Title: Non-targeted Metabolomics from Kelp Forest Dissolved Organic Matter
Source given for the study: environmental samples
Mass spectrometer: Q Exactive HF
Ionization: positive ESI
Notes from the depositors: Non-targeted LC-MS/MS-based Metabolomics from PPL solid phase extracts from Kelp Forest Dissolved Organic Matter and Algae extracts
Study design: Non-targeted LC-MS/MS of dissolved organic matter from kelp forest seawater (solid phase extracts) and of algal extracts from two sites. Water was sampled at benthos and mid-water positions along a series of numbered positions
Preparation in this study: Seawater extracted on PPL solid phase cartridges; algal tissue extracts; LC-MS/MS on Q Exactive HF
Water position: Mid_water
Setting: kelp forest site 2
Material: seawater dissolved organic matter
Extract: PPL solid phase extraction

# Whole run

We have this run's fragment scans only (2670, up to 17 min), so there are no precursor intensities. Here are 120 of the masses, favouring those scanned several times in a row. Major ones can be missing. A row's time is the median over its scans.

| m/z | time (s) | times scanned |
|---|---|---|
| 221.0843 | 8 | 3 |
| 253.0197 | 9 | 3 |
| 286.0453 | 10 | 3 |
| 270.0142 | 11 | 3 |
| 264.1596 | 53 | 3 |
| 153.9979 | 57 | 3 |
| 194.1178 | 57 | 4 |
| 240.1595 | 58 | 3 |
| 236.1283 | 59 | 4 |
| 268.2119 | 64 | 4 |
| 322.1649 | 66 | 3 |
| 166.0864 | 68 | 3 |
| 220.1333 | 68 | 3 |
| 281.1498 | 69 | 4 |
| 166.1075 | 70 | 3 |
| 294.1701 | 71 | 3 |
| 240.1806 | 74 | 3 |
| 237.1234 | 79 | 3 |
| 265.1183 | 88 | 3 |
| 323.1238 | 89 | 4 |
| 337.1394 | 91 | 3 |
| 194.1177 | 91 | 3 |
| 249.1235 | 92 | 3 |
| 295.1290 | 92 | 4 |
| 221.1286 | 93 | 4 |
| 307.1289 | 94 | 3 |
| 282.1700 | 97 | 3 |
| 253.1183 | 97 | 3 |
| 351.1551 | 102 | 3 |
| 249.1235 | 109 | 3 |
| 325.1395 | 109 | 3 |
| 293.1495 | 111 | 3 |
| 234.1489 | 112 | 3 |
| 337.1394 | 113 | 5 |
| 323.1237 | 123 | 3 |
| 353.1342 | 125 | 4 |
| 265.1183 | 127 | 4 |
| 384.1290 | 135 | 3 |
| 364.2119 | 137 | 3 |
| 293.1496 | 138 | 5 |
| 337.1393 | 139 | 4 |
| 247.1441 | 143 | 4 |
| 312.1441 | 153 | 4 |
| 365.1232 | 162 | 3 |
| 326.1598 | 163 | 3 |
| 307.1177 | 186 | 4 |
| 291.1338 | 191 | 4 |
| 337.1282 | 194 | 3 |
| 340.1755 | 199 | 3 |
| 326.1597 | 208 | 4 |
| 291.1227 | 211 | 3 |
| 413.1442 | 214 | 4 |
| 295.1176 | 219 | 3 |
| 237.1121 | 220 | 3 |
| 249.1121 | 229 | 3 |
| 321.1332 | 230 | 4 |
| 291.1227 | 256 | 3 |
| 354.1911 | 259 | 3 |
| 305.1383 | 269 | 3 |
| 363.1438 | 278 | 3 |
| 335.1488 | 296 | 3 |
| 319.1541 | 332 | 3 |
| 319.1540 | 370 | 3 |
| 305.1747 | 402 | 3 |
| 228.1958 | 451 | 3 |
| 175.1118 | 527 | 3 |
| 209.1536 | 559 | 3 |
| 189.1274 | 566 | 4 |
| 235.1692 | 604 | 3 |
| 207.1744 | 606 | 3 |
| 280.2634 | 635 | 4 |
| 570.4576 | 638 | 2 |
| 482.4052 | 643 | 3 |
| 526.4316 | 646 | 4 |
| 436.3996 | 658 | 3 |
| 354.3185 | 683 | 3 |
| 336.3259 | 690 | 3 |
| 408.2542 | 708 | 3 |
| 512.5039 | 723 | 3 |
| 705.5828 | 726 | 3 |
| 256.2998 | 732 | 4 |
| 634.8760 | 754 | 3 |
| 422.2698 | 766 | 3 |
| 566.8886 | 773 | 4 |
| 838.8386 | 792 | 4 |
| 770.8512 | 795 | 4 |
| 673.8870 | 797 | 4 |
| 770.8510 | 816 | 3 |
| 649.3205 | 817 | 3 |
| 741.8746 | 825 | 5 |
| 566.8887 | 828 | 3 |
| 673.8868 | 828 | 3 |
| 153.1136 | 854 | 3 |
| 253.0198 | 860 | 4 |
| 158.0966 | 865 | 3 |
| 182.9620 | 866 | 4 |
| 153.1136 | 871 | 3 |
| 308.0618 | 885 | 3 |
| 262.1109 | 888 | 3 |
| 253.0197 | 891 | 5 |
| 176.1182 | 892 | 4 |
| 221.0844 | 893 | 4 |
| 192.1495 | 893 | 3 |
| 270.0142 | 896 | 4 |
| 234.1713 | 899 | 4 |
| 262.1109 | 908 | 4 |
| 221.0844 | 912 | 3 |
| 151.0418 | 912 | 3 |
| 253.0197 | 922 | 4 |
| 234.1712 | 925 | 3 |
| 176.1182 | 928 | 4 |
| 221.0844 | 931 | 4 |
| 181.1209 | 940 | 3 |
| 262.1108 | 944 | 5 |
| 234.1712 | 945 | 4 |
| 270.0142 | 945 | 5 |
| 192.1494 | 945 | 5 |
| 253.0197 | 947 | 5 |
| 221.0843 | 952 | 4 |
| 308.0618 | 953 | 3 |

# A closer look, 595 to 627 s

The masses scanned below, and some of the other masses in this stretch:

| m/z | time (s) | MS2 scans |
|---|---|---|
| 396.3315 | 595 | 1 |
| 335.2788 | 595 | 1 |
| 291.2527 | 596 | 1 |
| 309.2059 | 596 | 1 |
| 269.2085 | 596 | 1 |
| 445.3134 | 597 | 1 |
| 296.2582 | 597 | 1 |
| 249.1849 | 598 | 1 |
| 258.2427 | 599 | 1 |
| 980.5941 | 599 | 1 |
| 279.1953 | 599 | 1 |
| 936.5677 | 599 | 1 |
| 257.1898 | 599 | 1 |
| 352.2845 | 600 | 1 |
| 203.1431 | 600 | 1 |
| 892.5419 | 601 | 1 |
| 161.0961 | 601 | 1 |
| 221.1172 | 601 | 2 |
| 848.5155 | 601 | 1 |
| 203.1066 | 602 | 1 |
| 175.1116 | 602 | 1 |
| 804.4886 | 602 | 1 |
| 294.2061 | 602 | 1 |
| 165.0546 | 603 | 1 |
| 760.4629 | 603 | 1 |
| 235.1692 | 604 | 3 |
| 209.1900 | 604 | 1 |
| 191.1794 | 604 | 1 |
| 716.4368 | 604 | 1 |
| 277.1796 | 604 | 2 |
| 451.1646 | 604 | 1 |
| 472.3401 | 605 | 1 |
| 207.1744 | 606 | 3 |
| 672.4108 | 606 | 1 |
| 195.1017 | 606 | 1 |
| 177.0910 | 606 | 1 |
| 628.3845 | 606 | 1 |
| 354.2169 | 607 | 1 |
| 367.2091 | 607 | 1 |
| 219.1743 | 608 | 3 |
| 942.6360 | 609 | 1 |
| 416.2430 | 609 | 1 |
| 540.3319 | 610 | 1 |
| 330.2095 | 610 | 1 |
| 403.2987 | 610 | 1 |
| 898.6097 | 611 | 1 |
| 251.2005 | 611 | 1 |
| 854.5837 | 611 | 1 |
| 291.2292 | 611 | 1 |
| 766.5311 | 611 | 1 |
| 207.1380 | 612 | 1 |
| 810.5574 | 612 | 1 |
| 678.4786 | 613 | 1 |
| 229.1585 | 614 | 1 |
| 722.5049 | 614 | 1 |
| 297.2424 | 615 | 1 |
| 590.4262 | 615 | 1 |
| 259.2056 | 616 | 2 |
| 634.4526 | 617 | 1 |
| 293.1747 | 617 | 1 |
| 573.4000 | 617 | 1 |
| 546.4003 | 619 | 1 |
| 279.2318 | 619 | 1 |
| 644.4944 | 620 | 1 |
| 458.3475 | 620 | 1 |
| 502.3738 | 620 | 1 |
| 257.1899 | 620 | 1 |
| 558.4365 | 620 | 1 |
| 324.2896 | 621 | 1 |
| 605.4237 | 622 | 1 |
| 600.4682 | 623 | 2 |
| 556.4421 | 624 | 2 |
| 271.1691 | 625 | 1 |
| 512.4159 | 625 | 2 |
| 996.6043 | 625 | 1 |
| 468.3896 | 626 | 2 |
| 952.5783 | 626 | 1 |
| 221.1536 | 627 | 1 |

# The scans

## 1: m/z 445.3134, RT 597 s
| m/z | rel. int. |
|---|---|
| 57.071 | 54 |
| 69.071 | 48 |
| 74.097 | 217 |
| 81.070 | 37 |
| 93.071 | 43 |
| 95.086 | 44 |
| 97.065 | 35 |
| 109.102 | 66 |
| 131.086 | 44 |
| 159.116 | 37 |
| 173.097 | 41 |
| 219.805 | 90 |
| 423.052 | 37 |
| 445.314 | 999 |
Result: The ion is C22H46NaO7+. Another ion of the same compound would help confirm this.

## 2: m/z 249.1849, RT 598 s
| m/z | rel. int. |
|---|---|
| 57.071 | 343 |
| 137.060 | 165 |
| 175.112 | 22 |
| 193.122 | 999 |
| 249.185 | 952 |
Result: Likely 3',5'-Bis(tert-butyl)-4'-hydroxyacetophenone, CC(=O)c1cc(C(C)(C)C)c(O)c(C(C)(C)C)c1 (C16H24O2, [M+H]+). (p = 0.76).
Peaks: 249.185 C16H25O2+ (precursor); 193.122 C12H17O2+ from *c1cc(C(C)=O)cc(C(C)(C)C)c1O; 137.060 C8H9O2+; 57.071 C4H9+ from *C(C)(C)C
Chance of each structure for C16H24O2 [M+H]+: 0.76 3',5'-Bis(tert-butyl)-4'-hydroxyacetophenone, CC(=O)c1cc(C(C)(C)C)c(O)c(C(C)(C)C)c1; 0.03 1-(3,5-ditert-butyl-2-hydroxyphenyl)ethanone, CC(=O)c1cc(C(C)(C)C)cc(C(C)(C)C)c1O; 0.03 7-tert-butyl-2,2,8-trimethyl-3,4-dihydrochromen-6-ol, Cc1c2c(cc(O)c1C(C)(C)C)CCC(C)(C)O2; 0.18 other

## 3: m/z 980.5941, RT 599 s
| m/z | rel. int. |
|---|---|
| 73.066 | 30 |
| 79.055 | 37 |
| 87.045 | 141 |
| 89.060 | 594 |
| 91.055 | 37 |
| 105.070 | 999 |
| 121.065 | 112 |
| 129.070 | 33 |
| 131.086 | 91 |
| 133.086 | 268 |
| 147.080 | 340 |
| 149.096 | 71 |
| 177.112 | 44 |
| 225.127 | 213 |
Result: Low-mass fragments fit 147.080 C10H11O+, 133.086 C6H13O3+, 131.086 C10H11+, 121.065 C8H9O+, 105.070 C8H9+, 89.060 C4H9O2+, 87.045 C4H7O2+. Commonly read as 133.086 (polyethylene glycol unit), 89.060 (polyethylene glycol unit), though other structures fit.

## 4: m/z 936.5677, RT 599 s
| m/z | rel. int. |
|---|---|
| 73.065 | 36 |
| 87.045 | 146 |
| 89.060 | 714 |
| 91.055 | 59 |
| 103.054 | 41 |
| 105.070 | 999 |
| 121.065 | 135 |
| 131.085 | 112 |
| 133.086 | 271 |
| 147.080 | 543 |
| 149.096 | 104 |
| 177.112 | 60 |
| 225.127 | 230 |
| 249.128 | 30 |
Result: Best ion formula, uncertain: C50H82NO15+. (p = 0.53).
Peaks: 225.127 C16H17O+; 177.112 C8H17O4+; 149.096 C10H13O+; 147.080 C10H11O+; 133.086 C6H13O3+; 131.085 C10H11+; 121.065 C8H9O+; 105.070 C8H9+; 103.054 C8H7+; 91.055 C7H7+; 89.060 C4H9O2+; 87.045 C4H7O2+

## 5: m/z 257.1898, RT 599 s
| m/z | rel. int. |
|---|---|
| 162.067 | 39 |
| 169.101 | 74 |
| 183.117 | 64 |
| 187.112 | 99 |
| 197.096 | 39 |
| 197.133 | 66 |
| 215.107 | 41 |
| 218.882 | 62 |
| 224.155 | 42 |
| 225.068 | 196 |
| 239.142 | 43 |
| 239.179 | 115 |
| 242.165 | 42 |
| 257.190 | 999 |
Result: The ion is C18H25O+. This scan alone may not settle the call. (p = 0.95).
Peaks: 257.190 C18H25O+ (precursor); 239.179 C18H23+ loss of H2O; 197.133 C15H17+ loss of C3H8O; 187.112 C13H15O+ loss of C5H10; 183.117 C14H15+ loss of C4H10O

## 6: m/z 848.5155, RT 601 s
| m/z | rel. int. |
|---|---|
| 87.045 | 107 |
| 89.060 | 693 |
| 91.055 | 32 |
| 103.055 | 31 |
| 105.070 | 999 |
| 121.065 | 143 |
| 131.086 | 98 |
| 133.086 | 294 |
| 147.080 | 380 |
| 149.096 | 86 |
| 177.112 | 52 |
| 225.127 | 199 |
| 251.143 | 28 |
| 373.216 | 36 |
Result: Ion C46H74NO13+, likely [M+NH4]+ of C46H70O13; structure open. (p = 0.71).
Peaks: 225.127 C16H17O+; 149.096 C10H13O+; 147.080 C10H11O+; 131.086 C10H11+; 121.065 C8H9O+; 105.070 C8H9+; 87.045 C4H7O2+
Chance of each structure for C46H70O13 [M+NH4]+: 0.11 CC(OCCOCCOCCOCCOCCOCCOCCOCCOCCOCCOCCOCCOc1ccc(C(C)c2ccccc2)cc1)c1ccccc1 (in silico); 0.89 other

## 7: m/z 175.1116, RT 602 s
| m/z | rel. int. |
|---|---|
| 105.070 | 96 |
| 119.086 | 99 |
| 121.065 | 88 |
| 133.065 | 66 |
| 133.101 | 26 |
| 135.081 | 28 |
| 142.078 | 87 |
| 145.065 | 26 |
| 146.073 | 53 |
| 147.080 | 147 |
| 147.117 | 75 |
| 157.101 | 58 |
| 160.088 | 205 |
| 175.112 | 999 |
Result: The ion is C12H15O+. (p = 1.00).
Peaks: 175.112 C12H15O+ (precursor); 160.088 C11H12O+•; 157.101 C12H13+ loss of H2O; 147.117 C11H15+ loss of CO; 147.080 C10H11O+ loss of C2H4; 146.073 C10H10O+•; 145.065 C10H9O+ loss of C2H6; 142.078 C11H10+•; 135.081 C9H11O+ loss of C3H4; 133.101 C10H13+ loss of C2H2O; 133.065 C9H9O+ loss of C3H6; 121.065 C8H9O+ loss of C4H6; 119.086 C9H11+ loss of C3H4O; 105.070 C8H9+ loss of C4H6O

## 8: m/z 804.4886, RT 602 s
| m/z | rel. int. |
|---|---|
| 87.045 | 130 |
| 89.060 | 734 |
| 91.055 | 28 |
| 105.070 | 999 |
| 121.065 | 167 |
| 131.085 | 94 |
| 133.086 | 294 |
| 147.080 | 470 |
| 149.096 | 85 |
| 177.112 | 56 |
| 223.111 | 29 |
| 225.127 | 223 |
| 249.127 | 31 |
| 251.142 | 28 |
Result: Ion C44H70NO12+, likely [M+NH4]+ of C44H66O12; structure open. (p = 0.71).
Peaks: 225.127 C16H17O+; 149.096 C10H13O+; 147.080 C10H11O+; 131.085 C10H11+; 121.065 C8H9O+; 105.070 C8H9+; 87.045 C4H7O2+

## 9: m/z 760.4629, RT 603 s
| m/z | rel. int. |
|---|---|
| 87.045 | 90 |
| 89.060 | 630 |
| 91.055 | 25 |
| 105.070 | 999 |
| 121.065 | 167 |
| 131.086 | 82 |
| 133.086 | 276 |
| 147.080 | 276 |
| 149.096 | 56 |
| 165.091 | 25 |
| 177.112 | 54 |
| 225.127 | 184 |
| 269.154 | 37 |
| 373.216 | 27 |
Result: Low-mass fragments fit 147.080 C10H11O+, 133.086 C6H13O3+, 131.086 C10H11+, 121.065 C8H9O+, 105.070 C8H9+, 89.060 C4H9O2+, 87.045 C4H7O2+. Commonly read as 133.086 (polyethylene glycol unit), 89.060 (polyethylene glycol unit), though other structures fit.

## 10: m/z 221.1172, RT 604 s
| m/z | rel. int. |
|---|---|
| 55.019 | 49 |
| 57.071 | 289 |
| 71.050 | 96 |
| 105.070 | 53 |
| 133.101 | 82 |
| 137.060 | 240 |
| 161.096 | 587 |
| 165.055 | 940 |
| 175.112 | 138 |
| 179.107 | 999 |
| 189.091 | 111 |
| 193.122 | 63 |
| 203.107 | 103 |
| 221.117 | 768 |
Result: The ion is C13H17O3+. (p = 1.00).
Peaks: 221.117 C13H17O3+ (precursor); 203.107 C13H15O2+ loss of H2O; 189.091 C12H13O2+ loss of CH4O; 179.107 C11H15O2+ loss of C2H2O; 175.112 C12H15O+ loss of CH2O2; 165.055 C9H9O3+ loss of C4H8; 161.096 C11H13O+ loss of C2H4O2; 137.060 C8H9O2+ loss of C5H8O; 133.101 C10H13+ loss of C3H4O3; 105.070 C8H9+; 71.050 C4H7O+; 57.071 C4H9+; 55.019 C3H3O+

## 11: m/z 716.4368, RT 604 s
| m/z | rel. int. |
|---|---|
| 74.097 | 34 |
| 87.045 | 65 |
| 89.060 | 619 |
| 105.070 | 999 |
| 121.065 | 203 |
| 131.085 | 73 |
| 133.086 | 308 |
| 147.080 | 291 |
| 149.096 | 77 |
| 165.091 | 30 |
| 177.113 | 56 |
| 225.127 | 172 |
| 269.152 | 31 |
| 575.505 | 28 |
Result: Best ion formula, uncertain: C40H62NO10+. (p = 0.57).
Peaks: 225.127 C16H17O+; 149.096 C10H13O+; 147.080 C10H11O+; 131.085 C10H11+; 121.065 C8H9O+; 105.070 C8H9+; 87.045 C4H7O2+

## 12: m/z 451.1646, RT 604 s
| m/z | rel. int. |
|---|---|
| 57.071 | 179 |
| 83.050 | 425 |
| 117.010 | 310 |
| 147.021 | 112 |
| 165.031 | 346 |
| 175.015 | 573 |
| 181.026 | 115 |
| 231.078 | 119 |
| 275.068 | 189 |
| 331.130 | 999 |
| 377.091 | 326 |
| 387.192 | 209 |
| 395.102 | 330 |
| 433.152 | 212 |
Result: Best ion formula, uncertain: C19H33O8P2+. (p = 0.61).
Peaks: 395.102 C15H25O8P2+ loss of C4H8; 231.078 C10H16O4P+; 181.026 C5H10O5P+; 175.015 C6H8O4P+; 165.031 C5H10O4P+; 147.021 C5H8O3P+; 83.050 C5H7O+; 57.071 C4H9+

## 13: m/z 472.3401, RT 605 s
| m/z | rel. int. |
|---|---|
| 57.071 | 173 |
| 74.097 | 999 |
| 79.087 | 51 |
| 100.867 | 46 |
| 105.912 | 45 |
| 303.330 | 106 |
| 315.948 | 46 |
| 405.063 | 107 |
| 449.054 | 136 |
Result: Best ion formula, uncertain: C27H47NNaO4+. Another ion of the same compound would help confirm this. (p = 0.83).
Peaks: 74.097 C4H12N+; 57.071 C4H9+

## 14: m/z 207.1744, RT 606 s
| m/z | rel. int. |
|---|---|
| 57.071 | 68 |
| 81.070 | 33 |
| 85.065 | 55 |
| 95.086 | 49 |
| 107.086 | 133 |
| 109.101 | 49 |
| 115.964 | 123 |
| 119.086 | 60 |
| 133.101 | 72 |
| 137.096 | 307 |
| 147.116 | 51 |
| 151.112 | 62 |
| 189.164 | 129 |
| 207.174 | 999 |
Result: Ion C14H23O+, likely [M+H]+ of C14H22O; structure open. (p = 0.73).
Peaks: 207.174 C14H23O+ (precursor); 189.164 C14H21+ loss of H2O; 151.112 C10H15O+ loss of C4H8; 147.116 C11H15+ loss of C3H8O; 137.096 C9H13O+ loss of C5H10; 133.101 C10H13+ loss of C4H10O; 119.086 C9H11+ loss of C5H12O; 109.101 C8H13+ loss of C6H10O; 107.086 C8H11+; 95.086 C7H11+; 85.065 C5H9O+; 81.070 C6H9+; 57.071 C4H9+

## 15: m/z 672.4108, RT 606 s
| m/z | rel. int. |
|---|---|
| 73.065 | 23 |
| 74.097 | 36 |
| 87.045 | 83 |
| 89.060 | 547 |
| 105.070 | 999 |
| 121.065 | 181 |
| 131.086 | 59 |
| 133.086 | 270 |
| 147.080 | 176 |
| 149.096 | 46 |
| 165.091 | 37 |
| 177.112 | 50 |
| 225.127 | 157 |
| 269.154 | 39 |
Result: Low-mass fragments fit 133.086 C6H13O3+, 131.086 C10H11+, 121.065 C8H9O+, 105.070 C8H9+, 89.060 C4H9O2+, 87.045 C4H7O2+. Commonly read as 133.086 (polyethylene glycol unit), 89.060 (polyethylene glycol unit), though other structures fit.

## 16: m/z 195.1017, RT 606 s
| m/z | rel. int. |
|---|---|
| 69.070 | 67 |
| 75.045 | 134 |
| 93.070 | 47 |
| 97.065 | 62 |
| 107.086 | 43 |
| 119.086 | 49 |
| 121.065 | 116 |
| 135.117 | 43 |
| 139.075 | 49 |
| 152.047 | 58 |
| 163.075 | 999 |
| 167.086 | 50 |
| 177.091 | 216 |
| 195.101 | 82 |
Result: Ion C11H15O3+, likely [M+H]+ of C11H14O3; structure open. (p = 0.87).
Peaks: 195.101 C11H15O3+ (precursor); 177.091 C11H13O2+ loss of H2O; 163.075 C10H11O2+ loss of CH4O; 139.075 C8H11O2+ loss of C3H4O; 121.065 C8H9O+ loss of C3H6O2; 119.086 C9H11+ loss of C2H4O3; 107.086 C8H11+ loss of C3H4O3; 97.065 C6H9O+ loss of C5H6O2; 93.070 C7H9+; 75.045 C3H7O2+; 69.070 C5H9+

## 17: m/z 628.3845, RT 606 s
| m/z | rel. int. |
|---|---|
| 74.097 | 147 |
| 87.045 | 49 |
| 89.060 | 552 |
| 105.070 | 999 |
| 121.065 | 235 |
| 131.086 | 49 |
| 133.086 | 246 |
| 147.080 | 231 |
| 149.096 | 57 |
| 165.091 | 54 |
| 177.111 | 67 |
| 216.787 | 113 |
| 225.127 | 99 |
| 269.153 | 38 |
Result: Best ion formula, uncertain: C36H54NO8+. This scan alone may not settle the call. (p = 0.76).
Peaks: 225.127 C16H17O+; 165.091 C10H13O2+; 149.096 C10H13O+; 147.080 C10H11O+; 131.086 C10H11+; 121.065 C8H9O+; 105.070 C8H9+; 87.045 C4H7O2+

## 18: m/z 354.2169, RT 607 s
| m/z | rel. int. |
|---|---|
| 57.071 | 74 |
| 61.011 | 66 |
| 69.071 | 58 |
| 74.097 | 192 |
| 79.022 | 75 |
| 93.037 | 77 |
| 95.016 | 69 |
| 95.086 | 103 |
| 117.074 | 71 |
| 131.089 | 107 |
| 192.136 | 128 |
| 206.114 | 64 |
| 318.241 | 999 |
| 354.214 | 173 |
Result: Mass differences fit HCl to 318.241. Low-mass fragments fit 95.086 C7H11+, 74.097 C4H12N+.

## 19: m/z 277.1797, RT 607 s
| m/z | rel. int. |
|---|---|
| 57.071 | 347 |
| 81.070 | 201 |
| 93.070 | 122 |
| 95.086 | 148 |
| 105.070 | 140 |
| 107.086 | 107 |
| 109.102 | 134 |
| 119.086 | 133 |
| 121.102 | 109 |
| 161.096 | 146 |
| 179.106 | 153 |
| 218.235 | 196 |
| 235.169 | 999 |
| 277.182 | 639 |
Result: The ion is C17H25O3+. (p = 1.00).
Peaks: 277.182 C17H25O3+ (precursor); 235.169 C15H23O2+ loss of C2H2O; 179.106 C11H15O2+ loss of C6H10O; 161.096 C11H13O+; 121.102 C9H13+; 119.086 C9H11+; 109.102 C8H13+; 107.086 C8H11+; 105.070 C8H9+; 95.086 C7H11+; 93.070 C7H9+; 81.070 C6H9+; 57.071 C4H9+

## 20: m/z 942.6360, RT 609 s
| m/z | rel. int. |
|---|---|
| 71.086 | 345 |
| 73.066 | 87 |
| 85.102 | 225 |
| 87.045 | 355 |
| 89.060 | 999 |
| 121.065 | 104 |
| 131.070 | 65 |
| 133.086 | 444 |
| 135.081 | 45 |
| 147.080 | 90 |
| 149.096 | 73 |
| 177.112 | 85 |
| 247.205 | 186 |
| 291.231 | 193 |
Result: [M+NH4]+ of C47H88O17; a weak lead is CCCCCCCCCc1ccc(OCCOCCOCCOCCOCCOCCOCCOCCOCCOCCOCCOCCOCCOCCOCCOCCO)cc1 or something close to it. (p = 0.52).
Peaks: 247.205 C17H27O+; 177.112 C8H17O4+; 149.096 C10H13O+; 147.080 C10H11O+; 135.081 C9H11O+; 133.086 C6H13O3+; 131.070 C6H11O3+; 121.065 C8H9O+; 89.060 C4H9O2+; 87.045 C4H7O2+; 85.102 C6H13+; 73.066 C4H9O+; 71.086 C5H11+
Chance of each structure for C47H88O17 [M+NH4]+: 0.37 CCCCCCCCCc1ccc(OCCOCCOCCOCCOCCOCCOCCOCCOCCOCCOCCOCCOCCOCCOCCOCCO)cc1; 0.07 CCCCCCC(C)(C)c1ccc(OCCOCCOCCOCCOCCOCCOCCOCCOCCOCCOCCOCCOCCOCCOCCOCCO)cc1; 0.06 CCCCCC(C)(CC)c1ccc(OCCOCCOCCOCCOCCOCCOCCOCCOCCOCCOCCOCCOCCOCCOCCOCCO)cc1; 0.06 CCCC(C)(CC(C)C)c1ccc(OCCOCCOCCOCCOCCOCCOCCOCCOCCOCCOCCOCCOCCOCCOCCOCCO)cc1; 0.44 other

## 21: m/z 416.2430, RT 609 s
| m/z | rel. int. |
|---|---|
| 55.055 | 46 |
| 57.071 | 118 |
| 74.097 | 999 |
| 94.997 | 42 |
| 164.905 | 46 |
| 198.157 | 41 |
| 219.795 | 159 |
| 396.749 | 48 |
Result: Best ion formula, uncertain: C24H34NO5+. (p = 0.52).
Peaks: 74.097 C4H12N+; 57.071 C4H9+; 55.055 C4H7+

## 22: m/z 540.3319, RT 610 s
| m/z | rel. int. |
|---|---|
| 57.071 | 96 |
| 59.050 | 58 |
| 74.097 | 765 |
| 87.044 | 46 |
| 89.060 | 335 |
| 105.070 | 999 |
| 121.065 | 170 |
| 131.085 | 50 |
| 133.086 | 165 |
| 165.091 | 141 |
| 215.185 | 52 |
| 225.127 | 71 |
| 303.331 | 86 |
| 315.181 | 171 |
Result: Low-mass fragments fit 133.086 C6H13O3+, 121.065 C8H9O+, 105.070 C8H9+, 89.060 C4H9O2+, 74.097 C4H12N+, 57.071 C4H9+. Commonly read as 133.086 (polyethylene glycol unit), 89.060 (polyethylene glycol unit), though other structures fit.

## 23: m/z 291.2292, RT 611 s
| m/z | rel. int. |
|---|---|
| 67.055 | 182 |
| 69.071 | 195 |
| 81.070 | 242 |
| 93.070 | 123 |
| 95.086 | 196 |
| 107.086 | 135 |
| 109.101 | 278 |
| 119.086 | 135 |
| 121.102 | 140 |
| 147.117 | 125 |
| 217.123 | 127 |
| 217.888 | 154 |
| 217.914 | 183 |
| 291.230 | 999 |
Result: Ion C17H32NaO2+, likely [M+Na]+ of C17H32O2; structure open. Another ion of the same compound would help confirm this. (p = 0.81).
Peaks: 291.230 C17H32NaO2+ (precursor); 147.117 C11H15+; 121.102 C9H13+; 119.086 C9H11+; 109.101 C8H13+; 107.086 C8H11+; 95.086 C7H11+; 93.070 C7H9+; 81.070 C6H9+; 69.071 C5H9+; 67.055 C5H7+

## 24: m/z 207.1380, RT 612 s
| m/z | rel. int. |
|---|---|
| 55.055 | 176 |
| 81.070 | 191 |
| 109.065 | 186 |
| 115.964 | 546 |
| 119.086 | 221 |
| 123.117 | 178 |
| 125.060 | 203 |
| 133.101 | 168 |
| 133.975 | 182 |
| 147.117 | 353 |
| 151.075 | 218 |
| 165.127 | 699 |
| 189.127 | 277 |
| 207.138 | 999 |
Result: The ion is C13H19O2+. (p = 0.99).
Peaks: 207.138 C13H19O2+ (precursor); 189.127 C13H17O+ loss of H2O; 165.127 C11H17O+ loss of C2H2O; 151.075 C9H11O2+ loss of C4H8; 147.117 C11H15+ loss of C2H4O2; 133.101 C10H13+ loss of C3H6O2; 125.060 C7H9O2+ loss of C6H10; 123.117 C9H15+ loss of C4H4O2; 119.086 C9H11+ loss of C4H8O2; 109.065 C7H9O+ loss of C6H10O; 81.070 C6H9+; 55.055 C4H7+

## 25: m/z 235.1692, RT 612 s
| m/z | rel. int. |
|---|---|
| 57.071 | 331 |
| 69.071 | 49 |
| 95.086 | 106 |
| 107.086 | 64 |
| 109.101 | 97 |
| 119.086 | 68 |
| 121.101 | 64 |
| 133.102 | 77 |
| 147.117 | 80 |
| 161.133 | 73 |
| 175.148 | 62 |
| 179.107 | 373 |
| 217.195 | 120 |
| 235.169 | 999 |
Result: Ion C15H23O2+, likely [M+H]+ of C15H22O2; structure open. (p = 0.95).
Peaks: 235.169 C15H23O2+ (precursor); 179.107 C11H15O2+ loss of C4H8; 175.148 C13H19+ loss of C2H4O2; 161.133 C12H17+ loss of C3H6O2; 147.117 C11H15+ loss of C4H8O2; 133.102 C10H13+; 121.101 C9H13+; 119.086 C9H11+; 109.101 C8H13+; 107.086 C8H11+; 95.086 C7H11+; 69.071 C5H9+; 57.071 C4H9+
Chance of each structure for C15H22O2 [M+H]+: 0.19 3,5-Ditert-butyl-4-hydroxybenzaldehyde, CC(C)(C)c1cc(C=O)cc(C(C)(C)C)c1O; 0.13 3,5-Di-tert-butylsalicylaldehyde, CC(C)(C)c1cc(C=O)c(O)c(C(C)(C)C)c1; 0.04 3,5-Di-tert-butylbenzoic acid, CC(C)(C)c1cc(C(=O)O)cc(C(C)(C)C)c1; 0.64 other

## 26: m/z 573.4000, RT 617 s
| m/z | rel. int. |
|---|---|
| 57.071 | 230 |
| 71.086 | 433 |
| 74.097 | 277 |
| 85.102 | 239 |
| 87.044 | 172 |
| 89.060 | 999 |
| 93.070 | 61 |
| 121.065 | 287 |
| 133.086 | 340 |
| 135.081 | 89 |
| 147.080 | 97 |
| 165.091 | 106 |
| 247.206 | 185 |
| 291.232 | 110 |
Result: [M+H]+ of C31H56O9; a weak lead is CCCCCCCCCc1ccc(OCCOCCOCCOCCOCCOCCOCCOCCO)cc1 or something close to it. (p = 0.53).
Peaks: 247.206 C17H27O+; 165.091 C10H13O2+; 147.080 C10H11O+; 135.081 C9H11O+; 121.065 C8H9O+; 93.070 C7H9+; 87.044 C4H7O2+; 85.102 C6H13+; 71.086 C5H11+; 57.071 C4H9+
Chance of each structure for C31H56O9 [M+H]+: 0.36 CCCCCCCCCc1ccc(OCCOCCOCCOCCOCCOCCOCCOCCO)cc1; 0.04 CCCCCCC(C)(C)c1ccc(OCCOCCOCCOCCOCCOCCOCCOCCO)cc1; 0.03 CCCCC(CCCC)c1ccc(OCCOCCOCCOCCOCCOCCOCCOCCO)cc1; 0.57 other

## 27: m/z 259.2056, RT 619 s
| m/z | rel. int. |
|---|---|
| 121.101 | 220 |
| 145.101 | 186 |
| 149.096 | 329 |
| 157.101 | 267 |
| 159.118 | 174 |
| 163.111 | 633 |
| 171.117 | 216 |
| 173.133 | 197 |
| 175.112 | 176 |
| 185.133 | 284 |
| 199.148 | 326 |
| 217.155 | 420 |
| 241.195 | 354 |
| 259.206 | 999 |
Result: The ion is C18H27O+. (p = 1.00).
Peaks: 259.206 C18H27O+ (precursor); 241.195 C18H25+ loss of H2O; 199.148 C15H19+ loss of C3H8O; 185.133 C14H17+ loss of C4H10O; 175.112 C12H15O+ loss of C6H12; 173.133 C13H17+ loss of C5H10O; 171.117 C13H15+ loss of C5H12O; 163.111 C11H15O+ loss of C7H12; 159.118 C12H15+; 157.101 C12H13+; 149.096 C10H13O+; 145.101 C11H13+; 121.101 C9H13+

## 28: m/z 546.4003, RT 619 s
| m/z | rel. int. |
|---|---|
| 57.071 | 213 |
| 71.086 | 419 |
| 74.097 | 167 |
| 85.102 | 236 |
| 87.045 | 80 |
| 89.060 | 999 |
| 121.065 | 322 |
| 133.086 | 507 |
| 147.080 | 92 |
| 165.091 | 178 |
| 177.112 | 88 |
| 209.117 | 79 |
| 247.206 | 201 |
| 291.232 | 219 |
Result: [M+NH4]+ of C29H52O8; best candidate, uncertain: CCCCCCCCCc1ccc(OCCOCCOCCOCCOCCOCCOCCO)cc1. (p = 0.54).
Peaks: 291.232 C19H31O2+; 247.206 C17H27O+; 209.117 C12H17O3+; 165.091 C10H13O2+; 147.080 C10H11O+; 121.065 C8H9O+; 87.045 C4H7O2+; 85.102 C6H13+; 71.086 C5H11+; 57.071 C4H9+
Chance of each structure for C29H52O8 [M+NH4]+: 0.54 CCCCCCCCCc1ccc(OCCOCCOCCOCCOCCOCCOCCO)cc1; 0.09 CCCCCCC(C)(C)c1ccc(OCCOCCOCCOCCOCCOCCOCCO)cc1; 0.04 CCC(C)CCC(CC)c1ccc(OCCOCCOCCOCCOCCOCCOCCO)cc1; 0.33 other

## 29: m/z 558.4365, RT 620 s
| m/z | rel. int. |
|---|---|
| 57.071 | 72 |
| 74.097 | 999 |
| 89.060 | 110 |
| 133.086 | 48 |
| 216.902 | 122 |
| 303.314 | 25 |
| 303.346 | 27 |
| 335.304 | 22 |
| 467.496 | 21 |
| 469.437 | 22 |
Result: Low-mass fragments fit 89.060 C4H9O2+, 74.097 C4H12N+. Formula candidates: C31H60NO7+ 0.36.

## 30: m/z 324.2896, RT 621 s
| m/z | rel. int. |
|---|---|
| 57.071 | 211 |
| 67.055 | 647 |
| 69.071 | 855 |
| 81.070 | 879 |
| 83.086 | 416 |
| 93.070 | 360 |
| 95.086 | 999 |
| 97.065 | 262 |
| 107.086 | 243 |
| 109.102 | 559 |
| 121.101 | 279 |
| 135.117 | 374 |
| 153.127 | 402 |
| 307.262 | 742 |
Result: Ion C20H38NO2+, likely [M+NH4]+ of C20H34O2; structure open. (p = 0.83).
Peaks: 153.127 C10H17O+; 135.117 C10H15+; 121.101 C9H13+; 109.102 C8H13+; 107.086 C8H11+; 97.065 C6H9O+; 95.086 C7H11+; 93.070 C7H9+; 83.086 C6H11+; 81.070 C6H9+; 69.071 C5H9+; 67.055 C5H7+; 57.071 C4H9+

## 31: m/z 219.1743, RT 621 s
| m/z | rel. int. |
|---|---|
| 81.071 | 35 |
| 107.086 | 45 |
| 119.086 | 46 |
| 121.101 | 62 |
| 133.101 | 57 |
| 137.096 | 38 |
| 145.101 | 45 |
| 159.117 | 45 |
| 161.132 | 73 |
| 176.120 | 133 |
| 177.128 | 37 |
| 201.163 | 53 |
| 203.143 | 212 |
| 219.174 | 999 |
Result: The ion is C15H23O+. (p = 1.00).
Peaks: 219.174 C15H23O+ (precursor); 203.143 C14H19O+ loss of CH4; 177.128 C12H17O+ loss of C3H6; 176.120 C12H16O+•; 161.132 C12H17+ loss of C3H6O; 159.117 C12H15+ loss of C3H8O; 145.101 C11H13+ loss of C4H10O; 137.096 C9H13O+ loss of C6H10; 133.101 C10H13+ loss of C5H10O; 121.101 C9H13+ loss of C6H10O; 119.086 C9H11+; 107.086 C8H11+; 81.071 C6H9+

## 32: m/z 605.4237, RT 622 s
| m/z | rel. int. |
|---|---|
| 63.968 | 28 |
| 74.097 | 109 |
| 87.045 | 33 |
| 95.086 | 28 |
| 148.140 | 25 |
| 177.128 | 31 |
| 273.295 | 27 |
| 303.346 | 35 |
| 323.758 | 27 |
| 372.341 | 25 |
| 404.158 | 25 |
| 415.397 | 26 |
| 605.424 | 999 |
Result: The ion is C30H62NaO10+. Another ion of the same compound would help confirm this.

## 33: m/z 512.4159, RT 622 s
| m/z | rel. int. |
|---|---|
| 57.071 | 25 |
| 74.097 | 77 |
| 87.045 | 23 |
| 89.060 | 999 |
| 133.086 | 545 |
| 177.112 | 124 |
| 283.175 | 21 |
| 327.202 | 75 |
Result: Ion C26H58NO8+, likely [M+NH4]+ of C26H54O8; structure open. (p = 0.93).
Peaks: 327.202 C14H31O8+; 177.112 C8H17O4+; 133.086 C6H13O3+; 89.060 C4H9O2+
Chance of each structure for C26H54O8 [M+NH4]+: 0.32 Dodecylheptaglycol, CCCCCCCCCCCCOCCOCCOCCOCCOCCOCCOCCO; 0.04 CCCCCCCCCCC(C)OCCOCCOCCOCCOCCOCCOCCO (in silico); 0.64 other

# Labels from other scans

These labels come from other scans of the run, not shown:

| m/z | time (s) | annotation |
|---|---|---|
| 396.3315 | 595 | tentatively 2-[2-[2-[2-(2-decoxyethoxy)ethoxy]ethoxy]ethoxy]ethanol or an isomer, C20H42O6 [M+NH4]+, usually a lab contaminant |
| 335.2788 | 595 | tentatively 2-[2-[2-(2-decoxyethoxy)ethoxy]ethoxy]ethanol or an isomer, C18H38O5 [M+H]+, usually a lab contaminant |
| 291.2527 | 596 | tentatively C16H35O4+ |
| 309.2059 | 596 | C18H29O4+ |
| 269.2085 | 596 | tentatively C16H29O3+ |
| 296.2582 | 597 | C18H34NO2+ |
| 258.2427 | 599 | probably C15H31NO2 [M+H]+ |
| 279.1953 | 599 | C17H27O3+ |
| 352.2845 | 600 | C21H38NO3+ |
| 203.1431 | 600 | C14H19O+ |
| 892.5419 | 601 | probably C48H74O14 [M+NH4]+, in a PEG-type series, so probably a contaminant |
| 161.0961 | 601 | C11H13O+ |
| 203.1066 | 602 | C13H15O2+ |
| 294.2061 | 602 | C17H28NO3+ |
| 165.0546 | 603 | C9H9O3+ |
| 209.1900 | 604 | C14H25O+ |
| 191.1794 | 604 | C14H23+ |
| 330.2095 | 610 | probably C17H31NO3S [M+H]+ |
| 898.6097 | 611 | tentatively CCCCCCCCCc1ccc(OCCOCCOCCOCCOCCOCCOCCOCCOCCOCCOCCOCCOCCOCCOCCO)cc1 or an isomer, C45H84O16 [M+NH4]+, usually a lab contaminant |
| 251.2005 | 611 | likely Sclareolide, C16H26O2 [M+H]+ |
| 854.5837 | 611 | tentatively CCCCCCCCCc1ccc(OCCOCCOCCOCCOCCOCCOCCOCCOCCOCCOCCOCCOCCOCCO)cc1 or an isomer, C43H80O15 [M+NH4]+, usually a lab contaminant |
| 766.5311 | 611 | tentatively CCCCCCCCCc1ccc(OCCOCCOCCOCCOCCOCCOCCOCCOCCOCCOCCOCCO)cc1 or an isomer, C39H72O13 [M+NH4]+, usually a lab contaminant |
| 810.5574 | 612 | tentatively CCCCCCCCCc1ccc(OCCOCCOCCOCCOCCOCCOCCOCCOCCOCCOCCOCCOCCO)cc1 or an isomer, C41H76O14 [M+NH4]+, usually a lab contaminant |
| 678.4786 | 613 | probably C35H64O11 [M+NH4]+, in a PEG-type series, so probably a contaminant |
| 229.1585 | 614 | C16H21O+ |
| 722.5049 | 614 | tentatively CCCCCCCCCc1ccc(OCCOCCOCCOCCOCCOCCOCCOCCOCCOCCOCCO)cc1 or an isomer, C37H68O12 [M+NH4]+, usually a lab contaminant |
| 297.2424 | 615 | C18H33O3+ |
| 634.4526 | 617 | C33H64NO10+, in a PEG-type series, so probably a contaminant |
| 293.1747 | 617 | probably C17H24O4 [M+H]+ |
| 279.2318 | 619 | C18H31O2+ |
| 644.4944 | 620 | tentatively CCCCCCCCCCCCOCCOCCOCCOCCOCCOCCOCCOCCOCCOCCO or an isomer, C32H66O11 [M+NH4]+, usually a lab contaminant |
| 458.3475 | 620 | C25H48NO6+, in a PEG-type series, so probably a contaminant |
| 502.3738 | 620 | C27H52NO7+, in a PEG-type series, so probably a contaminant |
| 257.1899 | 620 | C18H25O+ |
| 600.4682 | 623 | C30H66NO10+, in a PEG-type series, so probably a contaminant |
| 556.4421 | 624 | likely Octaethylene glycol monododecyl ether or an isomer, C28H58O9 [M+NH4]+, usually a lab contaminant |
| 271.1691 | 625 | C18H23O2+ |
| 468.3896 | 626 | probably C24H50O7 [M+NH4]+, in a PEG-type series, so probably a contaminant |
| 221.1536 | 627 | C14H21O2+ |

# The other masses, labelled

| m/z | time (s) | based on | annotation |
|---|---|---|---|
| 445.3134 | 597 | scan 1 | probably C22H46NaO7+ |
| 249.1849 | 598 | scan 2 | likely 3',5'-Bis(tert-butyl)-4'-hydroxyacetophenone, C16H24O2 [M+H]+, usually a lab contaminant |
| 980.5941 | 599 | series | probably a PEG-type polymer or detergent, one of a series 44.026 Da apart in neutral mass |
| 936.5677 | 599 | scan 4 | tentatively C50H82NO15+, in a PEG-type series, so probably a contaminant |
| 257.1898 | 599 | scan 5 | probably C18H25O+ |
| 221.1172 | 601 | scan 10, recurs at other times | C13H17O3+ (perhaps background, or a peak's tail) |
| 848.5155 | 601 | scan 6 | probably C46H70O13 [M+NH4]+, in a PEG-type series, so probably a contaminant |
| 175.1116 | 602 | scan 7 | C12H15O+ |
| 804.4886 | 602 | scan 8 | probably C44H66O12 [M+NH4]+, in a PEG-type series, so probably a contaminant |
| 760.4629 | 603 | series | probably a PEG-type polymer or detergent, one of a series 44.026 Da apart in neutral mass |
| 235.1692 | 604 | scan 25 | probably C15H22O2 [M+H]+ |
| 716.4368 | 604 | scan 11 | tentatively C40H62NO10+, in a PEG-type series, so probably a contaminant |
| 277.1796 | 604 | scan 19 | C17H25O3+ |
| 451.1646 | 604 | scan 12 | tentatively C19H33O8P2+ |
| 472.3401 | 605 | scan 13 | tentatively C27H47NNaO4+ |
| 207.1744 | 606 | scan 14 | probably C14H22O [M+H]+ |
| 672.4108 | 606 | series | probably a PEG-type polymer or detergent, one of a series 44.026 Da apart in neutral mass |
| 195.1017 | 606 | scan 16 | probably C11H14O3 [M+H]+ |
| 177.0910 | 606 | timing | probably [M+H-H2O]+ of the molecule that gives 195.1017 (C11H14O3) |
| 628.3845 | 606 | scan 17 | tentatively C36H54NO8+, in a PEG-type series, so probably a contaminant |
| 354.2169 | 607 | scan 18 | unknown |
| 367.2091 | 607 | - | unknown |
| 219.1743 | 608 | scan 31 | C15H23O+ |
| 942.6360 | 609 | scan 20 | tentatively CCCCCCCCCc1ccc(OCCOCCOCCOCCOCCOCCOCCOCCOCCOCCOCCOCCOCCOCCOCCOCCO)cc1 or an isomer, C47H88O17 [M+NH4]+, usually a lab contaminant |
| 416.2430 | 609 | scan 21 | tentatively C24H34NO5+ |
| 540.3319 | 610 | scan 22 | unknown |
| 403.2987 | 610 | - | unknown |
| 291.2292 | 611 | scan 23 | probably C17H32O2 [M+Na]+ |
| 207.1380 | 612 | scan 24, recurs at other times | C13H19O2+ (perhaps background, or a peak's tail) |
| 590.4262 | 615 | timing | probably [M+NH4]+ of the molecule that gives 573.4000 (tentatively CCCCCCCCCc1ccc(OCCOCCOCCOCCOCCOCCOCCOCCO)cc1 or an isomer), usually a lab contaminant |
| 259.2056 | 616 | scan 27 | C18H27O+ |
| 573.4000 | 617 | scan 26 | tentatively CCCCCCCCCc1ccc(OCCOCCOCCOCCOCCOCCOCCOCCO)cc1 or an isomer, C31H56O9 [M+H]+, usually a lab contaminant |
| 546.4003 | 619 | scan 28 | tentatively CCCCCCCCCc1ccc(OCCOCCOCCOCCOCCOCCOCCO)cc1, C29H52O8 [M+NH4]+, usually a lab contaminant |
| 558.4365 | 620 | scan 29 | unknown |
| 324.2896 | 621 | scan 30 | probably C20H34O2 [M+NH4]+ |
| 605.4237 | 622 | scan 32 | probably C30H62NaO10+ |
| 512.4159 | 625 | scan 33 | probably C26H54O8 [M+NH4]+, in a PEG-type series, so probably a contaminant |
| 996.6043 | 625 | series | probably a PEG-type polymer or detergent, one of a series 44.026 Da apart in neutral mass |
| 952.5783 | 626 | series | probably a PEG-type polymer or detergent, one of a series 44.026 Da apart in neutral mass |

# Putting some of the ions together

- At 606 s, 2 masses probably come from one molecule, C11H14O3: 195.1017 [M+H]+ and 177.0910 [M+H-H2O]+.
- At 617 s, 2 masses probably come from one molecule, tentatively CCCCCCCCCc1ccc(OCCOCCOCCOCCOCCOCCOCCOCCO)cc1 or an isomer (C31H56O9), usually a lab contaminant: 573.4000 [M+H]+ and 590.4262 [M+NH4]+.